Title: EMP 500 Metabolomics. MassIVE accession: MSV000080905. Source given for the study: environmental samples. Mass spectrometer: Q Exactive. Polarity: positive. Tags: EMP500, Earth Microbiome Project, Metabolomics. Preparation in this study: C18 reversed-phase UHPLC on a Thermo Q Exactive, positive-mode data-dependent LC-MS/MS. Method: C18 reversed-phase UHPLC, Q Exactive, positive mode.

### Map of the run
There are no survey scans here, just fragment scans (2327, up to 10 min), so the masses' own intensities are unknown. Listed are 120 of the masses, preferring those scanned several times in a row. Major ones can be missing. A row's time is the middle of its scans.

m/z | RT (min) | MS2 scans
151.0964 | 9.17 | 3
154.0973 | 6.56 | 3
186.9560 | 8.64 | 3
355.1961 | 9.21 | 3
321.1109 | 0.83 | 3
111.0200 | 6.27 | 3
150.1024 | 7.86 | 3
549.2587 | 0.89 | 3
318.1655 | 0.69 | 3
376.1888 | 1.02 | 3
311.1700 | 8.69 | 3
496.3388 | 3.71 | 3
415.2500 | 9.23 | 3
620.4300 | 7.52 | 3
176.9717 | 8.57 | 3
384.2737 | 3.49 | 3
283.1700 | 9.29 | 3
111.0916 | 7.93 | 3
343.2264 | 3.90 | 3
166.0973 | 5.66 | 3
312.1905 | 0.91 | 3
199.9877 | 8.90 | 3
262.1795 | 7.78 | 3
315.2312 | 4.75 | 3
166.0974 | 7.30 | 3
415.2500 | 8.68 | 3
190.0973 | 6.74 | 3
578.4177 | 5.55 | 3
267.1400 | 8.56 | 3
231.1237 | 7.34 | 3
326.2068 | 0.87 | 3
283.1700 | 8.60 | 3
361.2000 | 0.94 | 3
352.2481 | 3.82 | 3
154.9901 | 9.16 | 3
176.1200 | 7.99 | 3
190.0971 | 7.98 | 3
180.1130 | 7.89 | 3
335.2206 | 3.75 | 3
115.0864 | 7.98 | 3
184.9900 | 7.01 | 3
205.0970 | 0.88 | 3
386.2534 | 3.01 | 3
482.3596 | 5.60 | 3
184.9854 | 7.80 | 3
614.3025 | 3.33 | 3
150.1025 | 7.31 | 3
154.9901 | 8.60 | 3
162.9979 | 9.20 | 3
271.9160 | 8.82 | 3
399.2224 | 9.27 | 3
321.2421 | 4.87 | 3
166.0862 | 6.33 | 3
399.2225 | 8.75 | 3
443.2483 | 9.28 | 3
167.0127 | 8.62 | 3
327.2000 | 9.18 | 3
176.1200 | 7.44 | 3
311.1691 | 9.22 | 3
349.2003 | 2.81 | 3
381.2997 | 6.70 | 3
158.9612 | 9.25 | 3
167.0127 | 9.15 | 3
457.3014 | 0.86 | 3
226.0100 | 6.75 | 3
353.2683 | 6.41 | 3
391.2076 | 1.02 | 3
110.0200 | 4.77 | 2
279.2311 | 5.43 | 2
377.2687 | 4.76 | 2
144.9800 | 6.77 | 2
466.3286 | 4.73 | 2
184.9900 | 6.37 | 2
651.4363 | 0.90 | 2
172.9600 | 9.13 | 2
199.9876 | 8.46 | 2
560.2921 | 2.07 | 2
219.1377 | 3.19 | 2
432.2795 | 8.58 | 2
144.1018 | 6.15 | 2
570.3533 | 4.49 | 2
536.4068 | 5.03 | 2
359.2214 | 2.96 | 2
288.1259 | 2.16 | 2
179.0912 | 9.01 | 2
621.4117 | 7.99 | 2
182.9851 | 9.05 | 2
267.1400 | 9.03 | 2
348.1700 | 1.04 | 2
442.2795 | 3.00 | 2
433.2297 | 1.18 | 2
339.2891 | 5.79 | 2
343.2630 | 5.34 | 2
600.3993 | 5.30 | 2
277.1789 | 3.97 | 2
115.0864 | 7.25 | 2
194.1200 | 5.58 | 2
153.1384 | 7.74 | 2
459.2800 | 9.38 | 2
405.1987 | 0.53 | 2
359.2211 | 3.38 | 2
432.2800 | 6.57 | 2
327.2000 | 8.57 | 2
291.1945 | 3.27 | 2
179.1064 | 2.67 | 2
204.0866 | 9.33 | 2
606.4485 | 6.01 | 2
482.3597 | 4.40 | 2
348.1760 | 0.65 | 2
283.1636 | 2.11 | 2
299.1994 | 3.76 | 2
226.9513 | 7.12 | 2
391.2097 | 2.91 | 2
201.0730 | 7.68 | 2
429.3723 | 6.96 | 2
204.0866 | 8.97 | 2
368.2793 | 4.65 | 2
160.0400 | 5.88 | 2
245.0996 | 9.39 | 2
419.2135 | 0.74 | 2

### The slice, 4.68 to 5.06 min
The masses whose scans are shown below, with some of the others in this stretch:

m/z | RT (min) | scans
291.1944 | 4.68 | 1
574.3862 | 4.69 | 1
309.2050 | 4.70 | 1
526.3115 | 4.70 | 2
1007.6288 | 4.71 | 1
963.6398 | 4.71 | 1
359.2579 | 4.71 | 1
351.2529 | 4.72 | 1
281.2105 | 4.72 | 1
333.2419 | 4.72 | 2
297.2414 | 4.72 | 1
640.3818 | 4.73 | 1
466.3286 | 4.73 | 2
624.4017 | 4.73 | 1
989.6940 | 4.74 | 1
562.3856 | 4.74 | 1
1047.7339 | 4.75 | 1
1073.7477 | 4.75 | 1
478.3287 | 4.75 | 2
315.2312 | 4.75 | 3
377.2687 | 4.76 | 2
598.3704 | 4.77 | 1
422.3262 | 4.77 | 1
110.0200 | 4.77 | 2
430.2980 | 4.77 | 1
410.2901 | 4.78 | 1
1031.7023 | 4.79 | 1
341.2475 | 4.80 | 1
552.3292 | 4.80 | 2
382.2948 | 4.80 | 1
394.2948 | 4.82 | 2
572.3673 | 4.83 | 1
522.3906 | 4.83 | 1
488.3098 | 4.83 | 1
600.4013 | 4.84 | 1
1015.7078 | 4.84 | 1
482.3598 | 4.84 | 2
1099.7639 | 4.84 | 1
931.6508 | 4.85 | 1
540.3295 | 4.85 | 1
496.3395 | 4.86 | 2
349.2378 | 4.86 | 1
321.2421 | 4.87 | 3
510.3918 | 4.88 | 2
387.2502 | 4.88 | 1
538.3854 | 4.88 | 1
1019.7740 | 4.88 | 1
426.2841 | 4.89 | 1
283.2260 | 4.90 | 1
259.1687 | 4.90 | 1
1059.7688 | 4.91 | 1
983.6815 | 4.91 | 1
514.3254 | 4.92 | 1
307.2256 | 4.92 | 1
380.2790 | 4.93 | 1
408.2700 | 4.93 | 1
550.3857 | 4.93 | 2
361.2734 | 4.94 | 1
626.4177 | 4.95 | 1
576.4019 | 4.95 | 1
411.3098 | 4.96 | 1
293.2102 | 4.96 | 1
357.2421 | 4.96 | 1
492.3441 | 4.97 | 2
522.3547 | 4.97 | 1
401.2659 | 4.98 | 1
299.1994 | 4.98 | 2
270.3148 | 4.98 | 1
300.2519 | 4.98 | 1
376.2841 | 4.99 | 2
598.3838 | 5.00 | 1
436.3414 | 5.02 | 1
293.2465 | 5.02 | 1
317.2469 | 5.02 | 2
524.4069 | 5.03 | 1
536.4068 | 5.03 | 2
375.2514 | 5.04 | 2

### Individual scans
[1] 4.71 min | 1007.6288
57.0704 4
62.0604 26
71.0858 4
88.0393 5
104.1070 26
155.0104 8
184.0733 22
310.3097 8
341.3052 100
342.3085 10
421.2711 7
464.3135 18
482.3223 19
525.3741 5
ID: Small ions: 104.1070 C5H14NO+, 62.0604 C2H8NO+. Often a marker: 104.1070 (choline); isomers are possible.

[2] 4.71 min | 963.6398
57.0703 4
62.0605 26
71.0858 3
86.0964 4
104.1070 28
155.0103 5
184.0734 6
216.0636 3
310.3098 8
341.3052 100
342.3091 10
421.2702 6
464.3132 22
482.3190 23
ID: Composition C46H97N2O14P2+; not identified further. Likely class: Glycerophospholipids.
Peak formulas, by exact mass:
- 62.0605: C2H8NO+
- 104.1070: C5H14NO+
- 155.0103: C3H8O5P+
- 184.0734: C5H15NO4P+
- 310.3098: C20H40NO+
- 341.3052: C21H41O3+

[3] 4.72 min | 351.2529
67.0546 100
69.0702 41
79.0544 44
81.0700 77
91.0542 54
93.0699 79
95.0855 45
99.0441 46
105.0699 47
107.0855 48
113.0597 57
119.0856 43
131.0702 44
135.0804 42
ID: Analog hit: Oxandrolone | CC12COC(=O)CC1CCC1C2CCC2(C)C1CCC2(C)O | [M+H]+ | delta +44.0262 | +C2H4O. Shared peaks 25, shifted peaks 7. Formula C21H34O4, [M+H]+. The link is tentative.
Peak formulas, by exact mass:
- 67.0546: C5H7+
- 69.0702: C5H9+
- 79.0544: C6H7+
- 81.0700: C6H9+
- 91.0542: C7H7+
- 93.0699: C7H9+
- 95.0855: C7H11+
- 99.0441: C5H7O2+
- 105.0699: C8H9+
- 107.0855: C8H11+
- 119.0856: C9H11+
- 135.0804: C9H11O+

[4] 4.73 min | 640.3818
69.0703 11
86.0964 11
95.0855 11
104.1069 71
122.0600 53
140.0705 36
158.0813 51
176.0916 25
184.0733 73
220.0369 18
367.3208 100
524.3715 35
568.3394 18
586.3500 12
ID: Ranked ion formulas (unconfirmed): C37H54NO8+ 0.26. Mass differences fit 3 H2O to 586.3500. Small ions: 158.0813 C7H12NO3+, 122.0600 C7H8NO+, 104.1069 C5H14NO+, 95.0855 C7H11+, 86.0964 C5H12N+, 69.0703 C5H9+. Often a marker: 104.1069 (choline); isomers are possible.

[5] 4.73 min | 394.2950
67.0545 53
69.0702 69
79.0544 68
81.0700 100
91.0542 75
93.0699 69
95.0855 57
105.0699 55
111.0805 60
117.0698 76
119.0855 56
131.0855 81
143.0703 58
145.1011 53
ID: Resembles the [M+H-H2O]+ spectrum of Prostaglandin E2 Ethanolamide (CCCCCC(O)C=CC1C(O)CC(=O)C1CC=CCCCC(=O)NCCO, m/z 378.2639); the precursor differs by +CH4. 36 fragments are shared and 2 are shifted. That gives C23H40NO4+. The link is tentative.
Peak formulas, by exact mass:
- 67.0545: C5H7+
- 69.0702: C5H9+
- 79.0544: C6H7+
- 81.0700: C6H9+
- 91.0542: C7H7+
- 93.0699: C7H9+
- 95.0855: C7H11+
- 105.0699: C8H9+
- 111.0805: C7H11O+
- 117.0698: C9H9+
- 119.0855: C9H11+
- 131.0855: C10H11+
- 145.1011: C11H13+

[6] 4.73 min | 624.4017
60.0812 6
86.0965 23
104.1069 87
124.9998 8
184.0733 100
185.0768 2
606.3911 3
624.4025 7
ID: Composition C34H59NO7P+; not identified further.
Peak formulas, by exact mass:
- 60.0812: C3H10N+
- 86.0965: C5H12N+
- 104.1069: C5H14NO+
- 124.9998: C2H6O4P+
- 184.0733: C5H15NO4P+
- 624.4025: precursor

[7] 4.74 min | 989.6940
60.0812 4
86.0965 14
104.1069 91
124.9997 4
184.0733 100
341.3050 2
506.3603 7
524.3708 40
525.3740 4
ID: Small ions: 104.1069 C5H14NO+, 86.0965 C5H12N+. Often a marker: 104.1069 (choline); isomers are possible.

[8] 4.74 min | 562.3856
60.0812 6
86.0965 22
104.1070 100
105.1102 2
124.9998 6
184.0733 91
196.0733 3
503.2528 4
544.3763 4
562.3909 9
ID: Level 3: LPC 21:2 | C29H56NO7P | [M+H]+.
Peak formulas, by exact mass:
- 60.0812: C3H10N+
- 86.0965: C5H12N+
- 104.1070: C5H14NO+
- 124.9998: C2H6O4P+
- 184.0733: C5H15NO4P+
- 562.3909: precursor

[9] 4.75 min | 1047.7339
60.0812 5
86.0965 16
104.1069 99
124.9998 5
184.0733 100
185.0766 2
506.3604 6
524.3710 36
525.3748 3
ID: Composition C52H109N2O14P2+; not identified further. Likely class: Glycerophospholipids.
Peak formulas, by exact mass:
- 60.0812: C3H10N+
- 86.0965: C5H12N+
- 104.1069: C5H14NO+
- 124.9998: C2H6O4P+
- 184.0733: C5H15NO4P+

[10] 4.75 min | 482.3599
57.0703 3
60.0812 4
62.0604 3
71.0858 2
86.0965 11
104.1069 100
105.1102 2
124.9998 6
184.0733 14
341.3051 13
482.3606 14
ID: C24H52NO6P, seen as [M+H]+: LPC O-16:0. The spectrum gives chain length, not branching or attachment site. (ether lysophosphatidylcholine).
Peak formulas, by exact mass:
- 57.0703: C4H9+
- 60.0812: C3H10N+
- 71.0858: C5H11+
- 86.0965: C5H12N+
- 104.1069: C5H14NO+
- 124.9998: C2H6O4P+
- 184.0733: C5H15NO4P+
- 482.3606: precursor

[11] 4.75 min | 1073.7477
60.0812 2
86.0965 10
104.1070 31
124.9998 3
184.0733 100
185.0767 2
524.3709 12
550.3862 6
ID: Small ions: 104.1070 C5H14NO+, 86.0965 C5H12N+. Often a marker: 104.1070 (choline); isomers are possible.

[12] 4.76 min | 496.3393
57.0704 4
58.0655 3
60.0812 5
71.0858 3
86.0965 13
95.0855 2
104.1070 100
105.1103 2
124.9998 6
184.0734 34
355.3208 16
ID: Composition C24H51NO7P+; not identified further. Likely class: Glycerophospholipids.
Peak formulas, by exact mass:
- 60.0812: C3H10N+
- 86.0965: C5H12N+
- 104.1070: C5H14NO+
- 124.9998: C2H6O4P+
- 184.0734: C5H15NO4P+
- 355.3208: C22H43O3+

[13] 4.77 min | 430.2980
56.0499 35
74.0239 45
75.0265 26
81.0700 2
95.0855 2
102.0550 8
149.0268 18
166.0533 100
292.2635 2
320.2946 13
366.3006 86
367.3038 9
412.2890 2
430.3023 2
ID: Likely formula C23H43NO4S ([M+H]+, ion C23H44NO4S+). Likely class: Carboxylic acids and derivatives.
Peak formulas, by exact mass:
- 56.0499: C3H6N+
- 74.0239: C2H4NO2+
- 75.0265: C3H7S+
- 102.0550: C4H8NO2+
- 149.0268: C5H9O3S+
- 166.0533: C5H12NO3S+
- 320.2946: C21H38NO+
- 366.3006: C22H40NO3+ (loss of CH4OS)
- 430.3023: precursor

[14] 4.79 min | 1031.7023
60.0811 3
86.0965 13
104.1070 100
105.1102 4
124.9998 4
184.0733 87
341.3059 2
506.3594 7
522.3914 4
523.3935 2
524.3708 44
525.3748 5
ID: Small ions: 104.1070 C5H14NO+, 86.0965 C5H12N+. Often a marker: 104.1070 (choline); isomers are possible.

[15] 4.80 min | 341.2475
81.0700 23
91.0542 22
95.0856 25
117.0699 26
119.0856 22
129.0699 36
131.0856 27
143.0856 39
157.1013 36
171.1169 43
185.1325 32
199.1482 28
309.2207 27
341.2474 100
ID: Composition C23H33O2+; not identified further.
Peak formulas, by exact mass:
- 81.0700: C6H9+
- 91.0542: C7H7+
- 95.0856: C7H11+
- 117.0699: C9H9+
- 119.0856: C9H11+
- 129.0699: C10H9+
- 131.0856: C10H11+
- 143.0856: C11H11+
- 157.1013: C12H13+
- 171.1169: C13H15+
- 185.1325: C14H17+
- 199.1482: C15H19+
- 309.2207: C22H29O+ (loss of CH4O)
- 341.2474: precursor

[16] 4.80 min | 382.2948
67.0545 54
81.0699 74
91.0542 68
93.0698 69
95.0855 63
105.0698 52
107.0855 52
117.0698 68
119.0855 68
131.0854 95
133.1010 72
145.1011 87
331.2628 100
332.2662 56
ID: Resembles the [M+H-H2O]+ spectrum of Prostaglandin E2 Ethanolamide (CCCCCC(O)C=CC1C(O)CC(=O)C1CC=CCCCC(=O)NCCO, m/z 378.2639); the precursor differs by +H4. (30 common, 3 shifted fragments) Ion formula C22H40NO4+. Treat the relationship as a lead only.
Peak formulas, by exact mass:
- 67.0545: C5H7+
- 81.0699: C6H9+
- 91.0542: C7H7+
- 93.0698: C7H9+
- 95.0855: C7H11+
- 105.0698: C8H9+
- 107.0855: C8H11+
- 117.0698: C9H9+
- 119.0855: C9H11+
- 131.0854: C10H11+
- 133.1010: C10H13+
- 145.1011: C11H13+

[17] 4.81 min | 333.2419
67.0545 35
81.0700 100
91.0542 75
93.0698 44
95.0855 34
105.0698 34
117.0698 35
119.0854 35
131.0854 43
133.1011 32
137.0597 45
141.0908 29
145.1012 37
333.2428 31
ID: Comes out with scan 3, and together they fit one molecule, C21H34O4, as [M+H]+ there and [M+H-H2O]+ here. That would make the ion C21H33O3+.
Peak formulas, by exact mass:
- 67.0545: C5H7+
- 81.0700: C6H9+
- 91.0542: C7H7+
- 93.0698: C7H9+
- 95.0855: C7H11+
- 105.0698: C8H9+
- 117.0698: C9H9+
- 119.0854: C9H11+
- 131.0854: C10H11+
- 133.1011: C10H13+
- 137.0597: C8H9O2+
- 141.0908: C8H13O2+
- 145.1012: C11H13+
- 333.2428: precursor

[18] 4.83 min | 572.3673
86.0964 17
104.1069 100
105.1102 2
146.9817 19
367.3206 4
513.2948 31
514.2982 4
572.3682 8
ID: Likely formula C28H56NO7P ([M+Na]+, ion C28H56NNaO7P+).
Peak formulas, by exact mass:
- 86.0964: C5H12N+
- 104.1069: C5H14NO+
- 146.9817: C2H5NaO4P+
- 367.3206: C23H43O3+
- 513.2948: C25H47NaO7P+ (loss of C3H9N)
- 572.3682: precursor

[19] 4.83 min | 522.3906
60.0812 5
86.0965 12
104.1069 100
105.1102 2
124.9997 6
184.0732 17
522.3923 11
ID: Lipid LPC O-19:1 (C27H56NO6P, [M+H]+); chains and positions are not fixed.
Peak formulas, by exact mass:
- 60.0812: C3H10N+
- 86.0965: C5H12N+
- 104.1069: C5H14NO+
- 124.9997: C2H6O4P+
- 184.0732: C5H15NO4P+
- 522.3923: precursor

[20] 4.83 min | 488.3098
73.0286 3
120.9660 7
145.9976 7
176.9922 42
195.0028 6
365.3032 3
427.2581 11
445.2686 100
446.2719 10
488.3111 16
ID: Probably LPE O-18:1, C23H48NO6P, as [M+Na]+.
Peak formulas, by exact mass:
- 145.9976: C2H6NNaO3P+
- 176.9922: C3H7NaO5P+
- 195.0028: C3H9NaO6P+
- 427.2581: C21H41NaO5P+ (loss of C2H7NO)
- 445.2686: C21H43NaO6P+ (loss of C2H5N)
- 488.3111: precursor

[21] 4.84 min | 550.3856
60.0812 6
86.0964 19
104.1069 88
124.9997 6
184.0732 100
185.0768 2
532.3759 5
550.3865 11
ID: Lipid: LPC 20:1 (C28H56NO7P, [M+H]+).
Peak formulas, by exact mass:
- 60.0812: C3H10N+
- 86.0964: C5H12N+
- 104.1069: C5H14NO+
- 124.9997: C2H6O4P+
- 184.0732: C5H15NO4P+
- 532.3759: C28H55NO6P+ (loss of H2O)
- 550.3865: precursor

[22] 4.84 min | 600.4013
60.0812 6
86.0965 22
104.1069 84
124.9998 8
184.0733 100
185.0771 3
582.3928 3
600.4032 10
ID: [M+H]+ of LPC 24:4, C32H58NO7P (rule-based lipid annotation).
Peak formulas, by exact mass:
- 60.0812: C3H10N+
- 86.0965: C5H12N+
- 104.1069: C5H14NO+
- 124.9998: C2H6O4P+
- 184.0733: C5H15NO4P+
- 600.4032: precursor

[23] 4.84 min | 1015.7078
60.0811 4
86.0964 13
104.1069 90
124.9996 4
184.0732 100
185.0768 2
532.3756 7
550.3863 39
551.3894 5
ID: Small ions: 104.1069 C5H14NO+, 86.0964 C5H12N+. Often a marker: 104.1069 (choline); isomers are possible.

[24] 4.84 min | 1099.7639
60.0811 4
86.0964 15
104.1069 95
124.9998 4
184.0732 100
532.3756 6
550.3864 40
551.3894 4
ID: Comes out with scan 18, and the two masses fit one molecule, C28H56NO7P, as [M+Na]+ there and [2M+H]+ here. That would make the ion C56H113N2O14P2+.
Peak formulas, by exact mass:
- 60.0811: C3H10N+
- 86.0964: C5H12N+
- 104.1069: C5H14NO+
- 124.9998: C2H6O4P+
- 184.0732: C5H15NO4P+

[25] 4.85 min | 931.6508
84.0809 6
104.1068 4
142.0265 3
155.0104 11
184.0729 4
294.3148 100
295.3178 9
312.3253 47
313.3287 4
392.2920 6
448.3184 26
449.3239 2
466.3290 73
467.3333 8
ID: Elutes with scan 20, and together they fit one molecule, C23H48NO6P, as [M+Na]+ there and [2M+H]+ here. That would make the ion C46H97N2O12P2+.
Peak formulas, by exact mass:
- 84.0809: C5H10N+
- 155.0104: C3H8O5P+
- 184.0729: C5H15NO4P+
- 294.3148: C20H40N+
- 312.3253: C20H42NO+
- 392.2920: C20H43NO4P+

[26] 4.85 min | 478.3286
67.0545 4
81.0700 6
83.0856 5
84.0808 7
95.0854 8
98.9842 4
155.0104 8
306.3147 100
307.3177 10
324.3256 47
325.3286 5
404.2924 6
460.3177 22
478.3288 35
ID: Lipid LPE O-19:2 (C24H48NO6P, [M+H]+); chains and positions are not fixed.
Peak formulas, by exact mass:
- 67.0545: C5H7+
- 81.0700: C6H9+
- 83.0856: C6H11+
- 84.0808: C5H10N+
- 95.0854: C7H11+
- 98.9842: H4O4P+
- 155.0104: C3H8O5P+
- 306.3147: C21H40N+
- 324.3256: C21H42NO+
- 404.2924: C21H43NO4P+ (loss of C3H6O2)
- 460.3177: C24H47NO5P+ (loss of H2O)
- 478.3288: precursor

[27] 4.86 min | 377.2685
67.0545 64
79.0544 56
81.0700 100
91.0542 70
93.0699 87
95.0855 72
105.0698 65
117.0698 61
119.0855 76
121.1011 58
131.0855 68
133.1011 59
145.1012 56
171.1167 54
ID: Probably MG 20:5, C23H36O4, as [M+H]+.
Peak formulas, by exact mass:
- 67.0545: C5H7+
- 79.0544: C6H7+
- 81.0700: C6H9+
- 91.0542: C7H7+
- 93.0699: C7H9+
- 95.0855: C7H11+
- 105.0698: C8H9+
- 117.0698: C9H9+
- 119.0855: C9H11+
- 121.1011: C9H13+
- 131.0855: C10H11+
- 133.1011: C10H13+
- 145.1012: C11H13+
- 171.1167: C13H15+

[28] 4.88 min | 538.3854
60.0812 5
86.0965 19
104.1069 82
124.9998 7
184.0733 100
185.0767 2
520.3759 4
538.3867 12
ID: lysophosphatidylcholine; LPC 19:0; C27H56NO7P; [M+H]+.
Peak formulas, by exact mass:
- 60.0812: C3H10N+
- 86.0965: C5H12N+
- 104.1069: C5H14NO+
- 124.9998: C2H6O4P+
- 184.0733: C5H15NO4P+
- 520.3759: C27H55NO6P+ (loss of H2O)
- 538.3867: precursor

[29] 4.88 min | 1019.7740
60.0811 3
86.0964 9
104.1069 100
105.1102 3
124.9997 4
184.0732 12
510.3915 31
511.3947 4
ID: Best ion formula, uncertain: C52H113N2O12P2+.
Peak formulas, by exact mass:
- 86.0964: C5H12N+
- 104.1069: C5H14NO+
- 124.9997: C2H6O4P+
- 184.0732: C5H15NO4P+

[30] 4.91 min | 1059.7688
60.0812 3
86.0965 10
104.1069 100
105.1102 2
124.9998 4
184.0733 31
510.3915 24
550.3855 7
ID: Small ions: 104.1069 C5H14NO+, 86.0965 C5H12N+. Often a marker: 104.1069 (choline); isomers are possible.

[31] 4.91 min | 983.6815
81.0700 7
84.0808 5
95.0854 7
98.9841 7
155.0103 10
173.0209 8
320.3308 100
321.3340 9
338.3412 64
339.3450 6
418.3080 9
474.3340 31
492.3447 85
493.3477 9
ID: Composition C50H101N2O12P2+; not identified further. Likely class: Glycerophospholipids. Another ion of the same compound would help confirm this.
Peak formulas, by exact mass:
- 81.0700: C6H9+
- 84.0808: C5H10N+
- 95.0854: C7H11+
- 98.9841: H4O4P+
- 155.0103: C3H8O5P+
- 173.0209: C3H10O6P+
- 320.3308: C22H42N+
- 338.3412: C22H44NO+

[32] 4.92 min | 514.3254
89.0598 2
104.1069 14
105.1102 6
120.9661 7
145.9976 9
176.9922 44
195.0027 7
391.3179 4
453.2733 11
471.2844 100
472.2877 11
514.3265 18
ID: Probably LPE O-20:2, C25H50NO6P, as [M+Na]+.
Peak formulas, by exact mass:
- 104.1069: C5H14NO+
- 145.9976: C2H6NNaO3P+
- 176.9922: C3H7NaO5P+
- 195.0027: C3H9NaO6P+
- 453.2733: C23H43NaO5P+ (loss of C2H7NO)
- 471.2844: C23H45NaO6P+ (loss of C2H5N)
- 514.3265: precursor

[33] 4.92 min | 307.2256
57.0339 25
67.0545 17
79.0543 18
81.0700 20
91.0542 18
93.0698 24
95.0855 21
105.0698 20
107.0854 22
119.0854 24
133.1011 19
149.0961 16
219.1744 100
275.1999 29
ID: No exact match. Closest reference: 14-(hydroxymethyl)-5,9-dimethyltetracyclo[11.2.1.0,.0,]hexadecan-5-ol, CC1(O)CCCC2(C)C1CCC13CC(CO)C(CCC12)C3 ([M+H]+ 293.2475), shifted by +13.9793 (+O -H2). (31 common, 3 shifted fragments) That gives C19H30O3 ([M+H]+). Treat the relationship as a lead only.
Peak formulas, by exact mass:
- 67.0545: C5H7+
- 79.0543: C6H7+
- 81.0700: C6H9+
- 91.0542: C7H7+
- 93.0698: C7H9+
- 95.0855: C7H11+
- 105.0698: C8H9+
- 107.0854: C8H11+
- 119.0854: C9H11+
- 133.1011: C10H13+
- 149.0961: C10H13O+
- 219.1744: C15H23O+ (loss of C4H8O2)

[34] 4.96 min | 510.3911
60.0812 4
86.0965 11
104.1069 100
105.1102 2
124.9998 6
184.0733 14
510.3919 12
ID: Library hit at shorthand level: LPC O-18:0 | C26H56NO6P | [M+H]+. The spectrum gives chain length, not branching or attachment site.
Peak formulas, by exact mass:
- 60.0812: C3H10N+
- 86.0965: C5H12N+
- 104.1069: C5H14NO+
- 124.9998: C2H6O4P+
- 184.0733: C5H15NO4P+
- 510.3919: precursor

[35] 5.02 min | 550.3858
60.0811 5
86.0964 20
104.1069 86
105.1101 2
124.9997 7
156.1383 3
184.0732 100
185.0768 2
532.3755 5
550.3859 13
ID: LPC 20:1, C28H56NO7P, [M+H]+; lysophosphatidylcholine by its class-specific fragments.
Peak formulas, by exact mass:
- 60.0811: C3H10N+
- 86.0964: C5H12N+
- 104.1069: C5H14NO+
- 124.9997: C2H6O4P+
- 184.0732: C5H15NO4P+
- 532.3755: C28H55NO6P+ (loss of H2O)
- 550.3859: precursor

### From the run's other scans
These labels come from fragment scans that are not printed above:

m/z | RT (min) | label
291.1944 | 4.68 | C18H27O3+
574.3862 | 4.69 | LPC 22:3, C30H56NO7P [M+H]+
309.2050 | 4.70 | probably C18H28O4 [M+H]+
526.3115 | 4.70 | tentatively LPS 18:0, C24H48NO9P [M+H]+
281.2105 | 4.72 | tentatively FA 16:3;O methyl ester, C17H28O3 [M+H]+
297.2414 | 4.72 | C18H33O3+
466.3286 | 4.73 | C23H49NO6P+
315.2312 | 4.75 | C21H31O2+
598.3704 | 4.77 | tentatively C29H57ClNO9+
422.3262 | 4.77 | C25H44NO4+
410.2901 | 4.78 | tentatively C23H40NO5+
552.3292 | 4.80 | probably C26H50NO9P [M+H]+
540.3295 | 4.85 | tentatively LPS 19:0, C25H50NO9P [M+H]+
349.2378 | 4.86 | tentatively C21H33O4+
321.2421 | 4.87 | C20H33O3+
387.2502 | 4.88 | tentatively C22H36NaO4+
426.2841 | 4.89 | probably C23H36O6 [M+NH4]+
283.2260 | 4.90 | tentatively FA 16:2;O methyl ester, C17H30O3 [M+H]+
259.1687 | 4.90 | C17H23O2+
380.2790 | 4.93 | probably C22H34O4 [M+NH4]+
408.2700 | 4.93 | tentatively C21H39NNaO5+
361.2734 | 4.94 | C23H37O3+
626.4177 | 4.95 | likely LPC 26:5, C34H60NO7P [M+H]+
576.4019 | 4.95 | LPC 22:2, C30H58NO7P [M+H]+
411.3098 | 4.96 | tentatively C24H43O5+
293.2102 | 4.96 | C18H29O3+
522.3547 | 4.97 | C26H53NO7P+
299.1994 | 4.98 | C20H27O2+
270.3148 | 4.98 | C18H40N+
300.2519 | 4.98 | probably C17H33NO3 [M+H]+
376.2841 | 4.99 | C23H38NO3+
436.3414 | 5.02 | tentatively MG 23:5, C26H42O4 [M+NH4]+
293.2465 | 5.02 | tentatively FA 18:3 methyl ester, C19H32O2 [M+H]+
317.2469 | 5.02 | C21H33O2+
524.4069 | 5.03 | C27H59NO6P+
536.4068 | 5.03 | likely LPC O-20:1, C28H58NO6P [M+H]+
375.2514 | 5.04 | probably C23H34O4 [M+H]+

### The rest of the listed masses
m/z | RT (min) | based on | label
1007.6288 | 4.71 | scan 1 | unassigned
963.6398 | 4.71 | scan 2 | C46H97N2O14P2+
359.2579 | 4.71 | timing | probably [M+H-H2O]+ of the molecule that gives 377.2687 (likely MG 20:5)
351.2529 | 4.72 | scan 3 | probably C21H34O4 [M+H]+
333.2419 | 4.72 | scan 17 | C21H33O3+
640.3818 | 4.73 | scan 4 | unassigned
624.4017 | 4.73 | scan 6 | C34H59NO7P+
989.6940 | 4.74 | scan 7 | unassigned
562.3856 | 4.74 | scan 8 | LPC 21:2, C29H56NO7P [M+H]+
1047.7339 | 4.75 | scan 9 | C52H109N2O14P2+
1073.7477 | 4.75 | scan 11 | unassigned
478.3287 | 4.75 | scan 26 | LPE O-19:2, C24H48NO6P [M+H]+
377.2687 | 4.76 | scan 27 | likely MG 20:5, C23H36O4 [M+H]+
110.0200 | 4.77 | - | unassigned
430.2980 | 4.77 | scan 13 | probably C23H43NO4S [M+H]+
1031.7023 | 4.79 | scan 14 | unassigned
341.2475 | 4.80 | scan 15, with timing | probably [M+H-2H2O]+ of the molecule that gives 377.2687 (likely MG 20:5)
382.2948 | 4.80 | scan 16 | C22H40NO4+
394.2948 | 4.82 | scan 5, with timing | probably [M+NH4]+ of the molecule that gives 377.2687 (likely MG 20:5)
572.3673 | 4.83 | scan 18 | probably C28H56NO7P [M+Na]+
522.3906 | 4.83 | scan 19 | LPC O-19:1, C27H56NO6P [M+H]+
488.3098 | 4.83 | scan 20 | likely LPE O-18:1, C23H48NO6P [M+Na]+
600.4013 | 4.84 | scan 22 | LPC 24:4, C32H58NO7P [M+H]+
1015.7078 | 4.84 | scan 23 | unassigned
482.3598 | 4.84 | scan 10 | putatively LPC O-16:0, C24H52NO6P [M+H]+
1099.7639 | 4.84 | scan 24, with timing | probably [2M+H]+ of the molecule that gives 572.3673 (C28H56NO7P)
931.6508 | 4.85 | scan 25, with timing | probably [2M+H]+ of the molecule that gives 488.3098 (likely LPE O-18:1)
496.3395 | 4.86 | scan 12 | C24H51NO7P+
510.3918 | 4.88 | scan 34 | putatively LPC O-18:0, C26H56NO6P [M+H]+
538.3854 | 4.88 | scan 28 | LPC 19:0, C27H56NO7P [M+H]+
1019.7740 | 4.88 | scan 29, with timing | probably [2M+H]+ of the molecule that gives 510.3918 (putatively LPC O-18:0)
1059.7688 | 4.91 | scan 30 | unassigned
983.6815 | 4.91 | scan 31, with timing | probably [2M+H]+ of the molecule that gives 514.3254 (likely LPE O-20:2)
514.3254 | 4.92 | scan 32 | likely LPE O-20:2, C25H50NO6P [M+Na]+
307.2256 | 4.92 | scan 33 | probably C19H30O3 [M+H]+
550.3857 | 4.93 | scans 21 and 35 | LPC 20:1, C28H56NO7P [M+H]+
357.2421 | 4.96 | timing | probably [M+H-H2O]+ of the molecule that gives 375.2514 (C23H34O4)
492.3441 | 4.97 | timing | probably [M+H]+ of the molecule that gives 514.3254 (likely LPE O-20:2)
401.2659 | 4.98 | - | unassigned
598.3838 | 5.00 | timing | probably [M+Na]+ of the molecule that gives 576.4019 (LPC 22:2)

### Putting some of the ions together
- At 4.76 min, 4 masses probably come from one molecule, likely MG 20:5 (C23H36O4): 377.2687 [M+H]+, 394.2948 [M+NH4]+, 359.2579 [M+H-H2O]+ and 341.2475 [M+H-2H2O]+.
- At 4.83 min, 2 masses probably come from one molecule, C28H56NO7P: 572.3673 [M+Na]+ and 1099.7639 [2M+H]+.
- At 4.83 min, 2 masses probably come from one molecule, likely LPE O-18:1 (C23H48NO6P): 488.3098 [M+Na]+ and 931.6508 [2M+H]+.
- At 4.88 min, 2 masses probably come from one molecule, putatively LPC O-18:0 (C26H56NO6P): 510.3918 [M+H]+ and 1019.7740 [2M+H]+.
- At 4.92 min, 3 masses probably come from one molecule, likely LPE O-20:2 (C25H50NO6P): 514.3254 [M+Na]+, 492.3441 [M+H]+ and 983.6815 [2M+H]+.
- At 4.95 min, 2 masses probably come from one molecule, LPC 22:2 (C30H58NO7P): 576.4019 [M+H]+ and 598.3838 [M+Na]+.
- At 5.04 min, 2 masses probably come from one molecule, C23H34O4: 375.2514 [M+H]+ and 357.2421 [M+H-H2O]+.